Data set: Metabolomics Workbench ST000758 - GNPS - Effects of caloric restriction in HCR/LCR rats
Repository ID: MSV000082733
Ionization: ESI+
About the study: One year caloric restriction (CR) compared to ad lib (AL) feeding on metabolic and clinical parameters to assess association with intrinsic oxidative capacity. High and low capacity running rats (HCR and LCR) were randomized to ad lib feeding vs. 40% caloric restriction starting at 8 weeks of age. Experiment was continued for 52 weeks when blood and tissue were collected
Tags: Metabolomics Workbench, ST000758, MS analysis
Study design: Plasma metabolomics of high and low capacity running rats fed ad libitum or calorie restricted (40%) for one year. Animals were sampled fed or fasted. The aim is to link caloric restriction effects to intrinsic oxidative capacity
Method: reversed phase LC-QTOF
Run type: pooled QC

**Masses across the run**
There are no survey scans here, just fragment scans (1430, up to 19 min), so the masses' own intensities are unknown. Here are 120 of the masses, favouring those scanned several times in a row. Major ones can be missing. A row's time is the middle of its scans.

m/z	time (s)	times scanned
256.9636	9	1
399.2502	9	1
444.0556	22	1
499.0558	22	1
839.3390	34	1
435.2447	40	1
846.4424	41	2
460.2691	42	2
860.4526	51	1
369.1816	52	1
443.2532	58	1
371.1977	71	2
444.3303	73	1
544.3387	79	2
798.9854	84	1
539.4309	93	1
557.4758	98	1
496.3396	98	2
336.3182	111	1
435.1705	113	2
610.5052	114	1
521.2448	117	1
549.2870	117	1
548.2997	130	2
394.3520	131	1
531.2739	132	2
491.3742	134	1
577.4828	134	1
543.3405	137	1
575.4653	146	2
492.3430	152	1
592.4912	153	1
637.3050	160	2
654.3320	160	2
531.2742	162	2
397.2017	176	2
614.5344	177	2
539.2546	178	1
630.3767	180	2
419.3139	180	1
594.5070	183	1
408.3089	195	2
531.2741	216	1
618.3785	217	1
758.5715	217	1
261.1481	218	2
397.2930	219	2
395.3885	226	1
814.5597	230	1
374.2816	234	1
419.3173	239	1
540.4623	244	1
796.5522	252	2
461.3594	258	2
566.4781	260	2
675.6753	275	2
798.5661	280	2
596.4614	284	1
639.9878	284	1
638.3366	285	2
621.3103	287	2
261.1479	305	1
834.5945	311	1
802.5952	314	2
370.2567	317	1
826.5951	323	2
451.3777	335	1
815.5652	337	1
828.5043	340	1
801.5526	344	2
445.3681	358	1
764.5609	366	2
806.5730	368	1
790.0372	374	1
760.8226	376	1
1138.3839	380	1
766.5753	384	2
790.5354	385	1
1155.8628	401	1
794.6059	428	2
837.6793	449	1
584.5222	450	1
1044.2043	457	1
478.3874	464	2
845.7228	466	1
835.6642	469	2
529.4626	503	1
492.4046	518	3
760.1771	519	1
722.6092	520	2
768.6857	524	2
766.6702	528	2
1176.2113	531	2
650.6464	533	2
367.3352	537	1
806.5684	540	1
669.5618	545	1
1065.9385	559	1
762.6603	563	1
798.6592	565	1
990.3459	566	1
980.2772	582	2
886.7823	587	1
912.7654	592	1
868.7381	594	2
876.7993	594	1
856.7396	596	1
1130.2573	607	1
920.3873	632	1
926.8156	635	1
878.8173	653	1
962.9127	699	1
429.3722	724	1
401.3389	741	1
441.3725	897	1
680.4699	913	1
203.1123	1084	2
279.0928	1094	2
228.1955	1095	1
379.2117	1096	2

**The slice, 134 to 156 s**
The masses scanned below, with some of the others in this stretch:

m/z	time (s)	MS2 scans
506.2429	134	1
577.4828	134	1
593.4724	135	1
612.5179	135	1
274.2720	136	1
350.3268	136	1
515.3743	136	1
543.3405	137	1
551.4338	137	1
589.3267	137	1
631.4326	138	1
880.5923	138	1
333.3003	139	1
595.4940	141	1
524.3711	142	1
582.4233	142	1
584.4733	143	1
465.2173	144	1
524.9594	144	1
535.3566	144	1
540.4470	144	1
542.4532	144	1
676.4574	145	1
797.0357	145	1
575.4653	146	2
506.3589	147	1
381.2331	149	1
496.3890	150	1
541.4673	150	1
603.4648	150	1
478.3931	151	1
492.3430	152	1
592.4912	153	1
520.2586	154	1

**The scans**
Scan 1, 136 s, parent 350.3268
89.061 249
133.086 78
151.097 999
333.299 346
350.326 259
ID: [M+NH4]+ of C19H40O4; a weak lead is 2-[2-(2-tridecoxyethoxy)ethoxy]ethanol, CCCCCCCCCCCCCOCCOCCOCCO or something close to it. Likely class: Organooxygen compounds.
Annotated peaks: m/z 151.097 C6H15O4+ | m/z 333.299 C19H41O4+ | m/z 350.326 precursor

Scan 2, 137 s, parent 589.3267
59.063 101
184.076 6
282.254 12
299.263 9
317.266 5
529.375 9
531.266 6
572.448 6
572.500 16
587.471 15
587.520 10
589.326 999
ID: Ion formula probably C35H45N2O6+. Another ion of the same compound would help confirm this.

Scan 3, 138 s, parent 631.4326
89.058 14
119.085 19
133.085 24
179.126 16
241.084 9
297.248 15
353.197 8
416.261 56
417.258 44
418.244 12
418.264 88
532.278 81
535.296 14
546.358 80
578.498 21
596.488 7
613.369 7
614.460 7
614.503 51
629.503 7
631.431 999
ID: The ion is C36H64KO6+. Another ion of the same compound would help confirm this.

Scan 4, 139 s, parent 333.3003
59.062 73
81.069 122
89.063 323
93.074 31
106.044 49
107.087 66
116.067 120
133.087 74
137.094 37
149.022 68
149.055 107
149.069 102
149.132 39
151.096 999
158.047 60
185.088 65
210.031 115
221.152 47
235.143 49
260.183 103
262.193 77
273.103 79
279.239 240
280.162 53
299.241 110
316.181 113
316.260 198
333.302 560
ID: Comes out with scan 1, and together they fit one molecule, C19H40O4, as [M+NH4]+ there and [M+H]+ here. So this ion is probably C19H41O4+.

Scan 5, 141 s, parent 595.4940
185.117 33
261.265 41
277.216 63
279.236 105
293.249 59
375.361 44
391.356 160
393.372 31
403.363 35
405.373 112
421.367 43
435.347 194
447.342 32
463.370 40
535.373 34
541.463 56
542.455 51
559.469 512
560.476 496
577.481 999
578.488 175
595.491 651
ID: Ion C36H67O6+, likely [M+H]+ of C36H66O6; structure open.
Annotated peaks: m/z 277.216 C18H29O2+ | m/z 293.249 C19H33O2+ | m/z 375.361 C26H47O+ | m/z 391.356 C26H47O2+ | m/z 405.373 C27H49O2+ | m/z 421.367 C27H49O3+ | m/z 435.347 C27H47O4+ | m/z 541.463 C36H61O3+ | m/z 577.481 C36H65O5+ | m/z 578.488 C36H66O5+• | m/z 595.491 precursor

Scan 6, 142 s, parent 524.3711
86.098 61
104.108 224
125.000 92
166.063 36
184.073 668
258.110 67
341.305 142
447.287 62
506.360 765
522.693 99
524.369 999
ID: Lipid: LPC 18:0 (C26H54NO7P, [M+H]+).
Annotated peaks: m/z 104.108 C5H14NO+ | m/z 125.000 C2H6O4P+ | m/z 166.063 C5H13NO3P+ | m/z 184.073 C5H15NO4P+ | m/z 258.110 C8H21NO6P+ | m/z 341.305 C21H41O3+ | m/z 447.287 C23H44O6P+ | m/z 506.360 C26H53NO6P+ | m/z 524.369 precursor

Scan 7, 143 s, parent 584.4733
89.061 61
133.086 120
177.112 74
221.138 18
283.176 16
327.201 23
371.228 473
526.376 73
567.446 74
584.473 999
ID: [M+NH4]+ of C30H62O9; a weak lead is CCCCCCCCCCCCCCOCCOCCOCCOCCOCCOCCOCCOCCO or something close to it. Likely class: Organooxygen compounds.
Annotated peaks: m/z 89.061 C4H9O2+ | m/z 133.086 C6H13O3+ | m/z 177.112 C8H17O4+ | m/z 327.201 C14H31O8+ | m/z 371.228 C16H35O9+ | m/z 567.446 C30H63O9+ | m/z 584.473 precursor
Candidates for C30H62O9 [M+NH4]+, with the chance of each: CCCCCCCCCCCCCCOCCOCCOCCOCCOCCOCCOCCOCCO, p=0.39 | CCCCCCCCCCCCC(C)OCCOCCOCCOCCOCCOCCOCCOCCO (in silico), p=0.05 | not listed, p=0.56

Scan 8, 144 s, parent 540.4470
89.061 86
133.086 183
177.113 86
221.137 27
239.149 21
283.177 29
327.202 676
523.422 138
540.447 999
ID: Ion C28H62NO8+, likely [M+NH4]+ of C28H58O8; structure open.
Annotated peaks: m/z 327.202 C14H31O8+ | m/z 523.422 C28H59O8+ | m/z 540.447 precursor
Candidates for C28H58O8 [M+NH4]+, with the chance of each: CCCCCCCCCCCCCCOCCOCCOCCOCCOCCOCCOCCO, p=0.26 | CCCCCCCCCCCCC(C)OCCOCCOCCOCCOCCOCCOCCO (in silico), p=0.06 | not listed, p=0.68

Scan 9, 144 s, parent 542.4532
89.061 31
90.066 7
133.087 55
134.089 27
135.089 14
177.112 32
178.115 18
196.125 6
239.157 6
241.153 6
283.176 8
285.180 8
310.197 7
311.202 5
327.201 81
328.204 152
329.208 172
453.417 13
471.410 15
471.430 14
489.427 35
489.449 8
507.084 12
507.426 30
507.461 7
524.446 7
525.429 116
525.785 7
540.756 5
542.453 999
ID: Ion formula probably C28H62NO8+. What was isolated is the M+2 isotope of that ion.

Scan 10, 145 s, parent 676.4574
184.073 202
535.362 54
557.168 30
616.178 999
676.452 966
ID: Ion formula probably C35H67NO9P+. A better scan would help confirm this.

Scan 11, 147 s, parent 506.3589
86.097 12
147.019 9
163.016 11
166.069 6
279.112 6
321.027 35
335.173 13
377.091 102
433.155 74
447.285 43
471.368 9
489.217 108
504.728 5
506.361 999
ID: Ion formula probably C26H53NO6P+.

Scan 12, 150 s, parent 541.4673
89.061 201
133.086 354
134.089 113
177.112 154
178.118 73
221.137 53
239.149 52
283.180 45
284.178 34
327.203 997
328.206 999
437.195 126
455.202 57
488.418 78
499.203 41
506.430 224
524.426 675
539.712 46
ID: Neutral losses: H2O + NH3 to 506.430. Fragments with one fitting formula: 89.061 C4H9O2+. Commonly read as 89.061 (polyethylene glycol unit), though other structures fit.

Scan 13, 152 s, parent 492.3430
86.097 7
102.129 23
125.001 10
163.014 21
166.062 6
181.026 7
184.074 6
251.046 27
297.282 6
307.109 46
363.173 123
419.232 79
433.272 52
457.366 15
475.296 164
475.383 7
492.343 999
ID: Neutral losses: C3H9N to 433.272. Fragments with one fitting formula: 102.129 C6H16N+.

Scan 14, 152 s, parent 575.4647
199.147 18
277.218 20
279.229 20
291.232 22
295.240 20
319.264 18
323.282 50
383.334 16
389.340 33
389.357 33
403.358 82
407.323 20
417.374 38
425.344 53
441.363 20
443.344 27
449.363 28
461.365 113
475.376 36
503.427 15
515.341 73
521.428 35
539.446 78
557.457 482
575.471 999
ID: Ion formula probably C36H63O5+. Another ion of the same compound would help confirm this.
Annotated peaks: m/z 277.218 C18H29O2+ | m/z 291.232 C19H31O2+ | m/z 389.340 C26H45O2+ | m/z 403.358 C27H47O2+ | m/z 417.374 C28H49O2+ | m/z 449.363 C28H49O4+ | m/z 461.365 C29H49O4+ | m/z 475.376 C30H51O4+ | m/z 539.446 C36H59O3+ | m/z 557.457 C36H61O4+ | m/z 575.471 precursor

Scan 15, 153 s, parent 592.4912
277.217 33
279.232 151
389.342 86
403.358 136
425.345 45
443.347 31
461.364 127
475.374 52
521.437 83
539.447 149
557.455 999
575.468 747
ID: Ion C36H66NO5+, likely [M+NH4]+ of C36H62O5; structure open.
Annotated peaks: m/z 279.232 C18H31O2+ | m/z 389.342 C26H45O2+ | m/z 403.358 C27H47O2+ | m/z 461.364 C29H49O4+ | m/z 521.437 C36H57O2+ | m/z 539.447 C36H59O3+ | m/z 557.455 C36H61O4+ | m/z 575.468 C36H63O5+

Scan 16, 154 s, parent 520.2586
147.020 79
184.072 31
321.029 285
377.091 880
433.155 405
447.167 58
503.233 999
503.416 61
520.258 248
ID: Neutral losses: NH3 to 503.233. Tentative formulas, best first: C28H39KN3O4+ 0.83. The first would be C28H39N3O4 as [M+K]+. Assuming C28H39KN3O4+: peaks explained: 503.233 C28H36KN2O4+, 447.167 C24H28KN2O4+, 433.155 C23H26KN2O4+, 377.091 C19H18KN2O4+, 321.029 C15H10KN2O4+, 147.020 C7H8KO+.

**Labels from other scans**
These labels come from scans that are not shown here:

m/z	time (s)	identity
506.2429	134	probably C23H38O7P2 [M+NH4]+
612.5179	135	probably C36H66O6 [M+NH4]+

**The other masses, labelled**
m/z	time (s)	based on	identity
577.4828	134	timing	probably [M+H-H2O]+ of the molecule that gives 612.5179 (C36H66O6)
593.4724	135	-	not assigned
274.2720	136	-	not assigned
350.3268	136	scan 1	tentatively 2-[2-(2-tridecoxyethoxy)ethoxy]ethanol or an isomer, C19H40O4 [M+NH4]+, usually a lab contaminant
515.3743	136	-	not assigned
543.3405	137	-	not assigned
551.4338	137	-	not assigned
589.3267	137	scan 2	tentatively C35H45N2O6+
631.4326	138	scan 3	probably C36H64KO6+
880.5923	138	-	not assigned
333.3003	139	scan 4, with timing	probably [M+H]+ of the molecule that gives 350.3268 (tentatively 2-[2-(2-tridecoxyethoxy)ethoxy]ethanol or an isomer), usually a lab contaminant
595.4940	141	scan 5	probably C36H66O6 [M+H]+
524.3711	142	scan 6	LPC 18:0, C26H54NO7P [M+H]+
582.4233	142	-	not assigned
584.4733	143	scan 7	tentatively CCCCCCCCCCCCCCOCCOCCOCCOCCOCCOCCOCCOCCO or an isomer, C30H62O9 [M+NH4]+, usually a lab contaminant
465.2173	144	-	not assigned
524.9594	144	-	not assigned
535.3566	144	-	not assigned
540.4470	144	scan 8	probably C28H58O8 [M+NH4]+
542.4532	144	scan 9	perhaps an isotope peak of C28H62NO8+
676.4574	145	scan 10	tentatively C35H67NO9P+
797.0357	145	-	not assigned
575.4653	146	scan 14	tentatively C36H63O5+
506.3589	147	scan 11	tentatively C26H53NO6P+
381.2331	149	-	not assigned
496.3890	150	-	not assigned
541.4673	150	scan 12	not assigned
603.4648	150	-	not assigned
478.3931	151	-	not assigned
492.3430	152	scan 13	not assigned
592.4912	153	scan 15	probably C36H62O5 [M+NH4]+
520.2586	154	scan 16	not assigned

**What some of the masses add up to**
- At 135 s, 2 masses probably come from one molecule, C36H66O6: 612.5179 [M+NH4]+ and 577.4828 [M+H-H2O]+.
- At 136 s, 2 masses probably come from one molecule, tentatively 2-[2-(2-tridecoxyethoxy)ethoxy]ethanol or an isomer (C19H40O4), usually a lab contaminant: 350.3268 [M+NH4]+ and 333.3003 [M+H]+.